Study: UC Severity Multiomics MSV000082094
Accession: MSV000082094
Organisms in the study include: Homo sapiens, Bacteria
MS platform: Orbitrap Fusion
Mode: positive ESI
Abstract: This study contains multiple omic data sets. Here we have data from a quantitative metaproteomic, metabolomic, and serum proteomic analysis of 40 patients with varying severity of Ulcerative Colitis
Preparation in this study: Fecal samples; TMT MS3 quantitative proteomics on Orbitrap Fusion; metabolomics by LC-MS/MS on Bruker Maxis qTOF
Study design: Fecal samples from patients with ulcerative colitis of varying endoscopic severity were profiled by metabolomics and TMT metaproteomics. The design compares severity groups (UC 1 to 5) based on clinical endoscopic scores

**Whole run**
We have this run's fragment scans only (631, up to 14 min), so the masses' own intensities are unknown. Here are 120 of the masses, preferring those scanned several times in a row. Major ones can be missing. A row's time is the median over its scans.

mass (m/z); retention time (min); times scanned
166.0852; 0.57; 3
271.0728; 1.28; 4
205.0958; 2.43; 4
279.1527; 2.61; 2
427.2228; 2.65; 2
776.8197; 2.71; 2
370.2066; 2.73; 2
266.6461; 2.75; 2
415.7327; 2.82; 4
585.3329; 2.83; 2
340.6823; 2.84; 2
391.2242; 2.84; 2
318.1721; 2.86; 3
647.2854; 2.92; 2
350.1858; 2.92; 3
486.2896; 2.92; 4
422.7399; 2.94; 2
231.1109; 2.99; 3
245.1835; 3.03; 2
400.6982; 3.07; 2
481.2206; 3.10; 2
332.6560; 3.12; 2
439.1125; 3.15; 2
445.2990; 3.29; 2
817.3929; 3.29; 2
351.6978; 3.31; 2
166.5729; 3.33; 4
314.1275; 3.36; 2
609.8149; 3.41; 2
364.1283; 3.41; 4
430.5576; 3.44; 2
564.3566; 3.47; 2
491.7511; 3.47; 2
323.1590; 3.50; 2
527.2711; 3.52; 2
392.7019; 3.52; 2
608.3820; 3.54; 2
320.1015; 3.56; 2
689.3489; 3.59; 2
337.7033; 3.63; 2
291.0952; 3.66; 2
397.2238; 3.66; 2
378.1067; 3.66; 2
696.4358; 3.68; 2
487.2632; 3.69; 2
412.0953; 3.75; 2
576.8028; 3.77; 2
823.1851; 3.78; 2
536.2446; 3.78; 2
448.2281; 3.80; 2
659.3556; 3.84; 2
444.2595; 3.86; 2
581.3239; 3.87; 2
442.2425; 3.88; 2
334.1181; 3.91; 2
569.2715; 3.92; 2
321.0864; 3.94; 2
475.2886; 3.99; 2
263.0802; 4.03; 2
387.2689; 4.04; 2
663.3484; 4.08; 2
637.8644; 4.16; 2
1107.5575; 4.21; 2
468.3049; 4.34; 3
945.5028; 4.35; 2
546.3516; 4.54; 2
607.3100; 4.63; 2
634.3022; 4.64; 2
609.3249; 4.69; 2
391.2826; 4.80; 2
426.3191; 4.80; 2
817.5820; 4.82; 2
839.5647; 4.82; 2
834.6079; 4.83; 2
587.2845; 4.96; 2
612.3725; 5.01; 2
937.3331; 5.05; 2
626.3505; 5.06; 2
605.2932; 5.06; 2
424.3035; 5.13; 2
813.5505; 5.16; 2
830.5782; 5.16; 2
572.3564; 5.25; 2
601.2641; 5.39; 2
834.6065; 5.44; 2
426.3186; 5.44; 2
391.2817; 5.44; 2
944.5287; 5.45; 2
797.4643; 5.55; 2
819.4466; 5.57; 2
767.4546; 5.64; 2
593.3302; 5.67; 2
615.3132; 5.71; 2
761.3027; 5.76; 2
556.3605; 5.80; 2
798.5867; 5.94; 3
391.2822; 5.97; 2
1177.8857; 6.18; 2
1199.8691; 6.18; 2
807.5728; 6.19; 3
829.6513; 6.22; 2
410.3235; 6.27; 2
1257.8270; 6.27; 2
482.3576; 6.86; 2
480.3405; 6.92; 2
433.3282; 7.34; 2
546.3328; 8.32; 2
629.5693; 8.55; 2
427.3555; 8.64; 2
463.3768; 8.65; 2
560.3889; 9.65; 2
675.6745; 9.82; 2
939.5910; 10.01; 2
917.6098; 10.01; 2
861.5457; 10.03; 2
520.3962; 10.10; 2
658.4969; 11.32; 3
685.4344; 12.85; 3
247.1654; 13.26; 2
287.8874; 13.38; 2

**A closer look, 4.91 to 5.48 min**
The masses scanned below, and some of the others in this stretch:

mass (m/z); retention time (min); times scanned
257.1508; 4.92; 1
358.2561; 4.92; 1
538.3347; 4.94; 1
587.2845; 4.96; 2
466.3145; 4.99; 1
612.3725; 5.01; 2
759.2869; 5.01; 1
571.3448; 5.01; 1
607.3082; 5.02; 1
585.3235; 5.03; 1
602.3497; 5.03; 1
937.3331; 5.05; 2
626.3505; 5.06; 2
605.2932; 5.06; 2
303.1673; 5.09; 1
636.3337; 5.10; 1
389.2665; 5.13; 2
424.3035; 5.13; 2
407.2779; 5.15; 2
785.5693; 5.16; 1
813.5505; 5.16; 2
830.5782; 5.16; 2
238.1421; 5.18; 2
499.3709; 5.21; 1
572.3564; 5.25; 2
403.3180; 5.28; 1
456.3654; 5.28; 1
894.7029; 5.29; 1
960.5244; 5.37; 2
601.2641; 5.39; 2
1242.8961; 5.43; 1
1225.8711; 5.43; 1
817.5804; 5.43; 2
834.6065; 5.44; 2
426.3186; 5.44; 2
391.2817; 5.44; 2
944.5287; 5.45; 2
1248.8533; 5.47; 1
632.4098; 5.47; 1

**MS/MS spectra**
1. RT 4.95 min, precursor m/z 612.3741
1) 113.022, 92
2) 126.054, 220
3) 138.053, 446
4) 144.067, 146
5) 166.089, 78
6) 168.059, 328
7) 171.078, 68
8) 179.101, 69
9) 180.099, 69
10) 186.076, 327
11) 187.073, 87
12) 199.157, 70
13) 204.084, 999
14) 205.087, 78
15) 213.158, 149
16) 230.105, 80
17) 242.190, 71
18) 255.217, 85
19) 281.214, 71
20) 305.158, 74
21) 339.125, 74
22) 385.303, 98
Best ion formula, uncertain: C32H54NO10+. This scan alone may not settle the call. Some main peaks are unassigned, so the spectrum may be mixed.

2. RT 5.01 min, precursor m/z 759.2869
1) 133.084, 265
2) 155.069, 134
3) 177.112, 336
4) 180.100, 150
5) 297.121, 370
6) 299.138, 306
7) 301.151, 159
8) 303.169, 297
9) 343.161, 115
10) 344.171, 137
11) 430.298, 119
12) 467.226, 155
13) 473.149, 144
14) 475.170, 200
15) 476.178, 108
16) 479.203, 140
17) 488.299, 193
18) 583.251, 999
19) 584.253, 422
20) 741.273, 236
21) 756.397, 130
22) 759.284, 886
Best ion formula, uncertain: C39H43N4O12+. This scan alone may not settle the call. (p = 0.66).
Peak formulas, by exact mass:
- 155.069 C8H11O3+
- 297.121 C17H17N2O3+
- 299.138 C17H19N2O3+
- 303.169 C17H23N2O3+
- 741.273 C39H41N4O11+ (loss of H2O)
- 759.284 C39H43N4O12+ (precursor)

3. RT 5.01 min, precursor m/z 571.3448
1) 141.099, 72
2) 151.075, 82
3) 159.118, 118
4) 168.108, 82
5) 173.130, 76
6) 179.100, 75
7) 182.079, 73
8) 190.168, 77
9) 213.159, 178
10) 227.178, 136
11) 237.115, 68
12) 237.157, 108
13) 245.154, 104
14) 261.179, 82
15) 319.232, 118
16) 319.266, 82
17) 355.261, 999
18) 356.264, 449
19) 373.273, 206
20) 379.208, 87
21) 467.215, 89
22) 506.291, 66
Ion formula C30H51O10+; adduct and structure open. Some main peaks are unassigned, so the spectrum may be mixed.

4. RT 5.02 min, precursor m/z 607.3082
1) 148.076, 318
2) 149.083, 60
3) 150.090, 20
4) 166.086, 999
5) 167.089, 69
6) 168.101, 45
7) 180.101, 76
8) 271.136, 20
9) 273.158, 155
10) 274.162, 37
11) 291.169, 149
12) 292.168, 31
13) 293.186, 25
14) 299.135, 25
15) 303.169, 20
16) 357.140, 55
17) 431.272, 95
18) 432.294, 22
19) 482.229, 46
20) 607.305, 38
C33H43N4O7+; most likely C33H42N4O7 as [M+H]+. No structure assigned. (p = 0.71).
Peak formulas, by exact mass:
- 148.076 C9H10NO+
- 166.086 C9H12NO2+
- 168.101 C9H14NO2+
- 180.101 C10H14NO2+
- 273.158 C16H21N2O2+
- 291.169 C16H23N2O3+
- 607.305 C33H43N4O7+ (precursor)

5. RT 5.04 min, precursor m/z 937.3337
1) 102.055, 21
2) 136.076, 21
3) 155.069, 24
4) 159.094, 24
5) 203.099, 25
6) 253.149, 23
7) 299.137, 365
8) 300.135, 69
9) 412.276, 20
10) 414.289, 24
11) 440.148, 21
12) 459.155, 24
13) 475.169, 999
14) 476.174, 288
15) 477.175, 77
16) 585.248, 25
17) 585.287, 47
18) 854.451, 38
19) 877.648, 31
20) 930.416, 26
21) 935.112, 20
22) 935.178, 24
[M+H]+ of C45H52N4O18; a weak lead is Bilirubin diglucuronide, C=CC1=C(C)C(=Cc2[nH]c(Cc3[nH]c(C=C4NC(=O)C(C)=C4C=C)c(C)c3CCC(=O)OC3OC(C(=O)O)C(O)C(O)C3O)c(CCC(=O)OC3OC(C(=O)O)C(O)C(O)C3O)c2C)NC1=O or something close to it. (p = 0.52).
Candidates for C45H52N4O18 [M+H]+, with the chance of each:
- Bilirubin diglucuronide, C=CC1=C(C)C(=Cc2[nH]c(Cc3[nH]c(C=C4NC(=O)C(C)=C4C=C)c(C)c3CCC(=O)OC3OC(C(=O)O)C(O)C(O)C3O)c(CCC(=O)OC3OC(C(=O)O)C(O)C(O)C3O)c2C)NC1=O (30%)
- C=CC1=C(C)C(OC(=O)C2OC(O)C(O)C(O)C2O)=NC1=Cc1[nH]c(Cc2[nH]c(C=C3N=C(OC(=O)C4OC(O)C(O)C(O)C4O)C(C=C)=C3C)c(C)c2CCC(=O)O)c(CCC(=O)O)c1C (4%)
- not listed (66%)
Peak formulas, by exact mass:
- 299.137 C17H19N2O3+

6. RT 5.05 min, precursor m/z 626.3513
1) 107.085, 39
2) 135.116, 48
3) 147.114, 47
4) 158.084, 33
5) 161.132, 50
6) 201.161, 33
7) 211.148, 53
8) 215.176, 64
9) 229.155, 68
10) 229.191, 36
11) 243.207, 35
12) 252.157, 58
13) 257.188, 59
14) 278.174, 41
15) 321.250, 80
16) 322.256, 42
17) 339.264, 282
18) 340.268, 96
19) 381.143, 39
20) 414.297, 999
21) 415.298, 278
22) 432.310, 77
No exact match. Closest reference: a known compound, CC(CCC(=O)O)C1CCC2C3CCC4CC(OC5OC(C(=O)O)C(O)C(O)C5O)CCC4(C)C3CC(O)C12C ([M+H]+ 569.3320), shifted by +57.0215 (+C2H3NO). So [M+H]+ of C32H51NO11. The formula is firmer than the structure.
Peak formulas, by exact mass:
- 107.085 C8H11+
- 135.116 C10H15+
- 161.132 C12H17+
- 201.161 C15H21+
- 211.148 C16H19+
- 252.157 C14H22NO3+
- 278.174 C16H24NO3+
- 322.256 C16H36NO5+
- 339.264 C24H35O+
- 414.297 C26H40NO3+

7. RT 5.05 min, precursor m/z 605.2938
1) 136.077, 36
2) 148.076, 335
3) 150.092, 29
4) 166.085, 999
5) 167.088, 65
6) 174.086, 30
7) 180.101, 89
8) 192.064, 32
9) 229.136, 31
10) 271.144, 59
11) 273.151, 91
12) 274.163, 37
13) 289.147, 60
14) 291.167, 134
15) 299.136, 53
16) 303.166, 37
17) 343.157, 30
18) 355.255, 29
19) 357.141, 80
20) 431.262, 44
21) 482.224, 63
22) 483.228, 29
C33H41N4O7+; most likely C33H40N4O7 as [M+H]+. No structure assigned. (p = 0.83).
Peak formulas, by exact mass:
- 148.076 C9H10NO+
- 166.085 C9H12NO2+
- 180.101 C10H14NO2+
- 271.144 C16H19N2O2+
- 431.262 C23H35N4O4+ (loss of C10H6O3)
- 482.224 C26H32N3O6+ (loss of C7H9NO)

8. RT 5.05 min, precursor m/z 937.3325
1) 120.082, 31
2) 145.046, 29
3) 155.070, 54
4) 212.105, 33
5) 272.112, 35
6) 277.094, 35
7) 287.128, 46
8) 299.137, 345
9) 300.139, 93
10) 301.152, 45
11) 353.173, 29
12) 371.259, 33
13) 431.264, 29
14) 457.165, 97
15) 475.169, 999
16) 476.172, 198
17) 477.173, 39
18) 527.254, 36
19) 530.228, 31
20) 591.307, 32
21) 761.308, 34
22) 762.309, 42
[M+H]+ of C45H52N4O18; a weak lead is Bilirubin diglucuronide, C=CC1=C(C)C(=Cc2[nH]c(Cc3[nH]c(C=C4NC(=O)C(C)=C4C=C)c(C)c3CCC(=O)OC3OC(C(=O)O)C(O)C(O)C3O)c(CCC(=O)OC3OC(C(=O)O)C(O)C(O)C3O)c2C)NC1=O or something close to it. (p = 0.52). Class: Tetrapyrroles and derivatives.
Candidates for C45H52N4O18 [M+H]+, with the chance of each:
- Bilirubin diglucuronide, C=CC1=C(C)C(=Cc2[nH]c(Cc3[nH]c(C=C4NC(=O)C(C)=C4C=C)c(C)c3CCC(=O)OC3OC(C(=O)O)C(O)C(O)C3O)c(CCC(=O)OC3OC(C(=O)O)C(O)C(O)C3O)c2C)NC1=O (30%)
- C=CC1=C(C)C(OC(=O)C2OC(O)C(O)C(O)C2O)=NC1=Cc1[nH]c(Cc2[nH]c(C=C3N=C(OC(=O)C4OC(O)C(O)C(O)C4O)C(C=C)=C3C)c(C)c2CCC(=O)O)c(CCC(=O)O)c1C (4%)
- not listed (66%)
Peak formulas, by exact mass:
- 155.070 C8H11O3+
- 299.137 C17H19N2O3+

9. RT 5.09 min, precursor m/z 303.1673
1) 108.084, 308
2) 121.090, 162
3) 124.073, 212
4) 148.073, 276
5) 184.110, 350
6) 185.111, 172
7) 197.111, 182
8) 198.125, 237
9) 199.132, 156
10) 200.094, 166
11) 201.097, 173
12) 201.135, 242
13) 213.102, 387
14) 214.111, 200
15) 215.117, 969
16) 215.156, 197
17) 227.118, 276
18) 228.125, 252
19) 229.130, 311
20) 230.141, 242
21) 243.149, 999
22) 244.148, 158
C17H23N2O3+; most likely C17H22N2O3 as [M+H]+. No structure assigned. This scan alone may not settle the call. (p = 0.73).
Peak formulas, by exact mass:
- 184.110 C13H14N+ (loss of C4H9NO3)
- 199.132 C11H19O3+ (loss of C6H4N2)
- 213.102 C13H13N2O+ (loss of C4H10O2)
- 215.117 C13H15N2O+ (loss of C4H8O2)
- 227.118 C14H15N2O+ (loss of C3H8O2)
- 243.149 C15H19N2O+ (loss of C2H4O2)

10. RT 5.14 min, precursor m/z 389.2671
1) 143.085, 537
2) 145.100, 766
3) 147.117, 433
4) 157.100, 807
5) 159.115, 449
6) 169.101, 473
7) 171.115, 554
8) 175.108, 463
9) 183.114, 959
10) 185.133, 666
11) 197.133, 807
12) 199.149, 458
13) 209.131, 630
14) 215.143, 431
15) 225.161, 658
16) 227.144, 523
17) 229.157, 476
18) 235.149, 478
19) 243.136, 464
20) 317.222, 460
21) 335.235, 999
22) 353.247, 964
Ion formula C24H37O4+; adduct and structure open. (p = 1.00). Class: Steroids and steroid derivatives.
Peak formulas, by exact mass:
- 143.085 C11H11+
- 145.100 C11H13+
- 147.117 C11H15+
- 157.100 C12H13+
- 159.115 C12H15+
- 169.101 C13H13+
- 171.115 C13H15+
- 185.133 C14H17+
- 197.133 C15H17+ (loss of C9H20O4)
- 209.131 C16H17+
- 215.143 C15H19O+ (loss of C9H18O3)
- 225.161 C17H21+ (loss of C7H16O4)
- 227.144 C16H19O+ (loss of C8H18O3)
- 229.157 C16H21O+ (loss of C8H16O3)
- 243.136 C16H19O2+ (loss of C8H18O2)
- 317.222 C24H29+
- 335.235 C24H31O+ (loss of 3 H2O)
- 353.247 C24H33O2+ (loss of 2 H2O)

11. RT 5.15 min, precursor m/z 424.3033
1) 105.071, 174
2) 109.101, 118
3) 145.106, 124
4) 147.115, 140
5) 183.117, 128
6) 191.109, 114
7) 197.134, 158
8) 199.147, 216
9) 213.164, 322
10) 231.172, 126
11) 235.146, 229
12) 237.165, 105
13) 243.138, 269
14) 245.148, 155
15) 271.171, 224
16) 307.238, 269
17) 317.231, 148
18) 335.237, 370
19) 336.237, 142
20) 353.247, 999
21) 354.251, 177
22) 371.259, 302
[M+NH4]+ of C24H38O5; best candidate, uncertain: 3-alpha-7-beta-12-keto, CC(CCC(=O)O)C1CCC2C3C(O)CC4CC(O)CCC4(C)C3CC(=O)C12C. (p = 0.58). Class: Steroids and steroid derivatives.
Candidates for C24H38O5 [M+NH4]+, with the chance of each:
- 3-alpha-7-beta-12-keto, CC(CCC(=O)O)C1CCC2C3C(O)CC4CC(O)CCC4(C)C3CC(=O)C12C (58%)
- 7-Ketodeoxycholic acid, CC(CCC(=O)O)C1CCC2C3C(=O)CC4CC(O)CCC4(C)C3CC(O)C12C (4%)
- not listed (38%)
Peak formulas, by exact mass:
- 105.071 C8H9+
- 109.101 C8H13+
- 147.115 C11H15+
- 183.117 C14H15+
- 199.147 C15H19+
- 213.164 C16H21+
- 231.172 C16H23O+ (loss of C8H19NO4)
- 307.238 C23H31+
- 317.231 C17H33O5+ (loss of C7H9N)
- 335.237 C24H31O+
- 353.247 C24H33O2+
- 371.259 C24H35O3+ (loss of 2 H2O + NH3)

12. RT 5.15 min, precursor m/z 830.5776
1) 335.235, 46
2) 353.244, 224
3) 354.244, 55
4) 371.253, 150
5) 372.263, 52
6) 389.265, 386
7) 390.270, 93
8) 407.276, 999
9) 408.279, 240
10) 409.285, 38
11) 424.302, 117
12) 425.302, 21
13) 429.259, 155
Elutes with scan 11, and the two masses fit one molecule, C24H38O5, as [M+NH4]+ there and [2M+NH4]+ here. So this ion is probably C48H80NO10+.
Peak formulas, by exact mass:
- 335.235 C24H31O+
- 353.244 C24H33O2+
- 371.253 C24H35O3+
- 389.265 C24H37O4+
- 407.276 C24H39O5+

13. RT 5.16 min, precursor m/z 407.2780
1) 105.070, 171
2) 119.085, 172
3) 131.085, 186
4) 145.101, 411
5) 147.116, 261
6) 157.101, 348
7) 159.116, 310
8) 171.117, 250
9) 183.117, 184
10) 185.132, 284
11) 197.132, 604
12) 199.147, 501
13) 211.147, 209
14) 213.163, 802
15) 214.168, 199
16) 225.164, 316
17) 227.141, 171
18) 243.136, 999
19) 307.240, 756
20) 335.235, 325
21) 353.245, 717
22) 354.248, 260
Appears at about the same time as scan 11, and the two masses fit one molecule, C24H38O5, as [M+NH4]+ there and [M+H]+ here. Neutral formula C24H38O5 ([M+H]+); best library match 3-alpha-7-beta-12-keto, SMILES CC(CCC(=O)O)C1CCC2C3C(O)CC4CC(O)CCC4(C)C3CC(=O)C12C.
Peak formulas, by exact mass:
- 105.070 C8H9+
- 119.085 C9H11+
- 131.085 C10H11+
- 145.101 C11H13+
- 147.116 C11H15+
- 157.101 C12H13+
- 159.116 C12H15+
- 171.117 C13H15+
- 183.117 C14H15+
- 185.132 C14H17+
- 197.132 C15H17+
- 199.147 C15H19+
- 211.147 C16H19+
- 213.163 C16H21+ (loss of C8H18O5)
- 307.240 C23H31+
- 335.235 C24H31O+
- 353.245 C24H33O2+ (loss of 3 H2O)

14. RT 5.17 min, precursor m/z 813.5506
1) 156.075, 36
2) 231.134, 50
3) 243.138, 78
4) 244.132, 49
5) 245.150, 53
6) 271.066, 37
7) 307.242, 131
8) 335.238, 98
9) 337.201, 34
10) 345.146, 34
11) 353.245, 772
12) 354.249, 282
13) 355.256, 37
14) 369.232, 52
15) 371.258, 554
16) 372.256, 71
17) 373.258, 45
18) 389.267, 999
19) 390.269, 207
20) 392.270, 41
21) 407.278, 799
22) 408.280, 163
Comes out with scan 13, and the two masses fit one molecule, C24H38O5, as [M+H]+ there and [2M+H]+ here. So this ion is probably C48H77O10+.
Peak formulas, by exact mass:
- 243.138 C16H19O2+
- 307.242 C23H31+
- 335.238 C24H31O+
- 353.245 C24H33O2+
- 371.258 C24H35O3+
- 373.258 C20H37O6+
- 389.267 C24H37O4+
- 407.278 C24H39O5+

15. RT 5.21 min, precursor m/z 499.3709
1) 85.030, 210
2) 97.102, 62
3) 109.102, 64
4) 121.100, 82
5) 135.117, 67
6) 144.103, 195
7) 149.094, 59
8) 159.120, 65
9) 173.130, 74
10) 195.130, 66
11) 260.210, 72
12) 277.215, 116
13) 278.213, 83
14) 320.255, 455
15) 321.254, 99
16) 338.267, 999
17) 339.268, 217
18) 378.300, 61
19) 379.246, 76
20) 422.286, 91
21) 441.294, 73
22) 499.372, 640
Best ion formula, uncertain: C27H51N2O6+. (p = 0.79).
Peak formulas, by exact mass:
- 97.102 C7H13+
- 109.102 C8H13+
- 121.100 C9H13+
- 135.117 C10H15+
- 277.215 C18H29O2+
- 338.267 C20H36NO3+ (loss of C7H15NO3)
- 378.300 C23H40NO3+ (loss of C4H11NO3)
- 422.286 C24H40NO5+
- 441.294 C23H41N2O6+ (loss of C4H10)
- 499.372 C27H51N2O6+ (precursor)

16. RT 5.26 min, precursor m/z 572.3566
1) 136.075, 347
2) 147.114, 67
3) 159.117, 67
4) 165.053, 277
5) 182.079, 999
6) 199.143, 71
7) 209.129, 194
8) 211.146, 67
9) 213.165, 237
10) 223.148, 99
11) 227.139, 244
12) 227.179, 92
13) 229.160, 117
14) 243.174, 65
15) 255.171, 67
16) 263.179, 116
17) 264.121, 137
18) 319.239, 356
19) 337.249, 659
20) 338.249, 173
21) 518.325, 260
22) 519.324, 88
Formula C33H49NO7, ion [M+H]+. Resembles Tyr-CA (C1(C(C)CCC(=O)NC(Cc2ccc(O)cc2)C(=O)O)CCC2C3C(O)CC4CC(O)CCC4(C)C3CC(O)C12C) but not peak for peak; possibly an isomer.
Peak formulas, by exact mass:
- 136.075 C8H10NO+
- 159.117 C12H15+
- 165.053 C9H9O3+
- 182.079 C9H12NO3+
- 211.146 C16H19+
- 223.148 C17H19+
- 227.179 C17H23+
- 243.174 C17H23O+
- 263.179 C20H23+
- 264.121 C14H18NO4+
- 319.239 C24H31+
- 337.249 C24H33O+
- 338.249 C23H32NO+

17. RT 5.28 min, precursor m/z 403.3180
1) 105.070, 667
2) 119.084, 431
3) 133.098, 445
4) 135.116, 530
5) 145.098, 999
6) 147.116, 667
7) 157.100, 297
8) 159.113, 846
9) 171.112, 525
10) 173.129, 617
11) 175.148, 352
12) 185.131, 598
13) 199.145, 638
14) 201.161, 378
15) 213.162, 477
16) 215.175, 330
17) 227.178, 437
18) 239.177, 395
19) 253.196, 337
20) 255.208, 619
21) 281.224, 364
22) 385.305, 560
Ion formula C26H43O3+; adduct and structure open. Some main peaks are unassigned, so the spectrum may be mixed.

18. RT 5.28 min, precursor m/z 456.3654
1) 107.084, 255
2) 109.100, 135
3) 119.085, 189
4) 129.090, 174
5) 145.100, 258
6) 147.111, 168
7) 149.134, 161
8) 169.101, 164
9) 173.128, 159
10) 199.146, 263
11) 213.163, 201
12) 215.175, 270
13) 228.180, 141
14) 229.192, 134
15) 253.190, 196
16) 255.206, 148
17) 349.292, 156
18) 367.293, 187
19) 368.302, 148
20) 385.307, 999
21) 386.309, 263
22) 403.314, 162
Best ion formula, uncertain: C26H50NO5+. (p = 0.59).
Candidates for C26H46O5 [M+NH4]+, with the chance of each:
- CC(O)C(O)CCC(C)C1CCC2C3C(O)CC4CC(O)CCC4(C)C3CC(O)C12C (39%)
- CC(CCC(O)CCO)C1CCC2C3C(O)CC4CC(O)CCC4(C)C3CC(O)C12C (5%)
- not listed (56%)
Peak formulas, by exact mass:
- 107.084 C8H11+
- 109.100 C8H13+
- 119.085 C9H11+
- 129.090 C7H13O2+
- 145.100 C11H13+
- 169.101 C13H13+
- 199.146 C15H19+
- 213.163 C16H21+
- 229.192 C17H25+
- 349.292 C19H41O5+ (loss of C7H9N)
- 385.307 C26H41O2+

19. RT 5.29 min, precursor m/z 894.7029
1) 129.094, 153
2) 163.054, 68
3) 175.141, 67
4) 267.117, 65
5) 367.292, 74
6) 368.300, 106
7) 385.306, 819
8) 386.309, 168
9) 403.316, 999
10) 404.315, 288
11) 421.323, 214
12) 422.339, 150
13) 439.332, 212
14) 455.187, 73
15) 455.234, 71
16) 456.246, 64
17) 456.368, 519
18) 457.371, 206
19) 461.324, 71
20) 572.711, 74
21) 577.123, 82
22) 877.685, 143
C52H96NO10+; most likely C26H46O5 as [2M+NH4]+. No structure assigned. Another ion of the same compound would help confirm this. (p = 0.83).
Peak formulas, by exact mass:
- 163.054 C13H7+
- 267.117 C21H15+
- 385.306 C26H41O2+
- 403.316 C26H43O3+
- 404.315 C25H42NO3+
- 422.339 C29H44NO+
- 439.332 C33H43+
- 455.187 C22H31O10+
- 456.368 C26H50NO5+
- 461.324 C28H45O5+

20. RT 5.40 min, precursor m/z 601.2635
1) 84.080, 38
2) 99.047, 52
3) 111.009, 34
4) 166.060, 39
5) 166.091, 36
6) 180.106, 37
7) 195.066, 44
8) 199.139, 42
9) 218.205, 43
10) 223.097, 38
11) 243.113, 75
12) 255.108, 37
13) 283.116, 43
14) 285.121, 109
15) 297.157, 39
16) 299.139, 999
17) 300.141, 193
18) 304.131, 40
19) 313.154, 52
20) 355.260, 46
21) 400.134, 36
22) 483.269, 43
C33H37N4O7+; most likely C33H36N4O7 as [M+H]+. No structure assigned. (p = 0.87).
Peak formulas, by exact mass:
- 243.113 C14H15N2O2+
- 285.121 C16H17N2O3+
- 304.131 C20H18NO2+

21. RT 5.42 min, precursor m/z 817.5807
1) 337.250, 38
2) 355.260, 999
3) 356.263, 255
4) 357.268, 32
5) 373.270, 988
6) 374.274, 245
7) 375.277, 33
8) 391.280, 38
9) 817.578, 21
Ion formula C48H81O10+; adduct and structure open. (p = 1.00). Class: Steroids and steroid derivatives.
Peak formulas, by exact mass:
- 355.260 C24H35O2+
- 373.270 C24H37O3+
- 817.578 C48H81O10+ (precursor)

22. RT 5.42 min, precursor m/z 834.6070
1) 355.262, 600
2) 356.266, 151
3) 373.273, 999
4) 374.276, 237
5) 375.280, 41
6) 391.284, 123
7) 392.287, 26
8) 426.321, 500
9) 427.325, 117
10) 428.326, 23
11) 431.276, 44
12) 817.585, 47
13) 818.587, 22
Ion formula C48H84NO10+; adduct and structure open. (p = 0.97). Class: Steroids and steroid derivatives.
Peak formulas, by exact mass:
- 355.262 C24H35O2+
- 373.273 C24H37O3+
- 391.284 C24H39O4+
- 426.321 C24H44NO5+
- 431.276 C26H39O5+
- 817.585 C48H81O10+ (loss of NH3)

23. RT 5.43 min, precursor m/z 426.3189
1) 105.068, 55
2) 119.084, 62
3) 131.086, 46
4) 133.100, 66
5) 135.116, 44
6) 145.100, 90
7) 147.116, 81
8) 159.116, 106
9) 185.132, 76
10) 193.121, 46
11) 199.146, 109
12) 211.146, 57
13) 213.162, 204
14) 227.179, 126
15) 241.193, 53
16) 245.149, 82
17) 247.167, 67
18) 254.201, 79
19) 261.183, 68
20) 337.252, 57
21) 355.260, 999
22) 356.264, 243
Level 2: cholic acid | C24H40O5 | [M+NH4]+ | CC(CCC(=O)O)C1CCC2C3C(O)CC4CC(O)CCC4(C)C3CC(O)C12C. Class: Steroids and steroid derivatives.
Peak formulas, by exact mass:
- 105.068 C8H9+
- 119.084 C9H11+
- 131.086 C10H11+
- 133.100 C10H13+
- 135.116 C10H15+
- 145.100 C11H13+
- 147.116 C11H15+
- 159.116 C12H15+
- 185.132 C14H17+
- 199.146 C15H19+
- 211.146 C16H19+
- 213.162 C16H21+
- 227.179 C17H23+
- 337.252 C24H33O+
- 355.260 C24H35O2+

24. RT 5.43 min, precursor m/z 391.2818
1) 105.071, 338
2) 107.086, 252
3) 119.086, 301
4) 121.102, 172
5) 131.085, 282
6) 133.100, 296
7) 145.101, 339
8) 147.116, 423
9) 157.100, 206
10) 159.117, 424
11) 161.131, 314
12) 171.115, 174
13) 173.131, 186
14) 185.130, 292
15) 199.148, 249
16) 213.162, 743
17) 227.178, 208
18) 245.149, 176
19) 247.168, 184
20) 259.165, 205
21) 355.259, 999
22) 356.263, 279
Elutes with scan 23, and together they fit one molecule, C24H40O5, as [M+NH4]+ there and [M+H-H2O]+ here. The ion is then C24H39O4+.
Candidates, with the chance of each:
- CC(CCC(=O)O)C1CCC2C3CC(=O)C4CC(O)CCC4(C)C3CCC12C as [M+H]+ (16%)
- 3beta,7beta-Dihydroxychol-5-en-24-oic Acid, CC(CCC(=O)O)C1CCC2C3C(O)C=C4CC(O)CCC4(C)C3CCC12C as [M+H]+ (6%)
- Muricholic acid, CC(CCC(=O)O)C1CCC2C3C(O)C(O)C4CC(O)CCC4(C)C3CCC12C as [M+H-H2O]+ (4%)
- 12alpha-hydroxy-3-oxo-5beta-cholan-24-oate, CC(CCC(=O)O)C1CCC2C3CCC4CC(=O)CCC4(C)C3CC(O)C12C as [M+H]+ (4%)
- not listed (70%)
Peak formulas, by exact mass:
- 107.086 C8H11+
- 119.086 C9H11+
- 121.102 C9H13+
- 131.085 C10H11+
- 133.100 C10H13+
- 145.101 C11H13+
- 147.116 C11H15+
- 157.100 C12H13+
- 159.117 C12H15+
- 161.131 C12H17+
- 171.115 C13H15+
- 173.131 C13H17+
- 185.130 C14H17+
- 199.148 C15H19+ (loss of C9H20O4)
- 213.162 C16H21+ (loss of C8H18O4)
- 227.178 C17H23+ (loss of C7H16O4)
- 247.168 C16H23O2+ (loss of C8H16O2)
- 355.259 C24H35O2+ (loss of 2 H2O)

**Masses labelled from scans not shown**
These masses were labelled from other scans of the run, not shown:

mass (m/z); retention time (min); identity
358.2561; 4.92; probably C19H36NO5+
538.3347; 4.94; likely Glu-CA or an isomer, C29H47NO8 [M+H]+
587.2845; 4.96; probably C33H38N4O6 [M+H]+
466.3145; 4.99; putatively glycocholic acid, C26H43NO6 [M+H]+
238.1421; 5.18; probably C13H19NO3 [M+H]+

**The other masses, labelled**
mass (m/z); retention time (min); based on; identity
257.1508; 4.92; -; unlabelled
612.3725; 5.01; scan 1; tentatively C32H54NO10+ (the spectrum may be mixed)
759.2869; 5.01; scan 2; tentatively C39H43N4O12+
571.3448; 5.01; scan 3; probably C30H51O10+ (the spectrum may be mixed)
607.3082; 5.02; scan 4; probably C33H42N4O7 [M+H]+
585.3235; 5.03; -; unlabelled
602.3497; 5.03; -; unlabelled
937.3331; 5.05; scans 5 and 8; tentatively Bilirubin diglucuronide or an isomer, C45H52N4O18 [M+H]+
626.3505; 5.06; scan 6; probably C32H51NO11 [M+H]+
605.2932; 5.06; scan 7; probably C33H40N4O7 [M+H]+
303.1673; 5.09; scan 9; probably C17H22N2O3 [M+H]+
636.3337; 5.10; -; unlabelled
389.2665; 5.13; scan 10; C24H37O4+
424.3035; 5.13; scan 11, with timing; probably [M+NH4]+ of the molecule that gives 407.2779 (putatively 3-alpha-7-beta-12-keto)
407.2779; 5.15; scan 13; putatively 3-alpha-7-beta-12-keto, C24H38O5 [M+H]+
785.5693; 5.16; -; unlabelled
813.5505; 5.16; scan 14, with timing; probably [2M+H]+ of the molecule that gives 407.2779 (putatively 3-alpha-7-beta-12-keto)
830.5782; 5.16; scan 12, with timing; probably [2M+NH4]+ of the molecule that gives 407.2779 (putatively 3-alpha-7-beta-12-keto)
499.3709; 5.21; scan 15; tentatively C27H51N2O6+
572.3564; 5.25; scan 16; tentatively Tyr-CA or an isomer, C33H49NO7 [M+H]+
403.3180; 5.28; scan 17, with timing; probably [M+H-2H2O]+ of the molecule that gives 894.7029 (C26H46O5)
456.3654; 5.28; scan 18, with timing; probably [M+NH4]+ of the molecule that gives 894.7029 (C26H46O5)
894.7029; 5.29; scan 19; probably C26H46O5 [2M+NH4]+
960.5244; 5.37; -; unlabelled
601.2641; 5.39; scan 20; probably C33H36N4O7 [M+H]+
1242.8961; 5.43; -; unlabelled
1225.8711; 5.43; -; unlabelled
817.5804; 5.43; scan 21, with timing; probably [2M+H]+ of the molecule that gives 426.3186 (putatively cholic acid)
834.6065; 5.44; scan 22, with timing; probably [2M+NH4]+ of the molecule that gives 426.3186 (putatively cholic acid)
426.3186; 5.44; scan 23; putatively cholic acid, C24H40O5 [M+NH4]+
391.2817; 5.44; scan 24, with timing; probably [M+H-H2O]+ of the molecule that gives 426.3186 (putatively cholic acid)
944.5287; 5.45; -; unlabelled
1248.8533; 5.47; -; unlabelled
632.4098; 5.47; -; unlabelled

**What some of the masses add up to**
- At 5.15 min, 4 masses probably come from one molecule, putatively 3-alpha-7-beta-12-keto (C24H38O5): 407.2779 [M+H]+, 424.3035 [M+NH4]+, 813.5505 [2M+H]+ and 830.5782 [2M+NH4]+.
- At 5.29 min, 3 masses probably come from one molecule, C26H46O5: 894.7029 [2M+NH4]+, 456.3654 [M+NH4]+ and 403.3180 [M+H-2H2O]+.
- At 5.44 min, 4 masses probably come from one molecule, putatively cholic acid (C24H40O5): 426.3186 [M+NH4]+, 391.2817 [M+H-H2O]+, 817.5804 [2M+H]+ and 834.6065 [2M+NH4]+.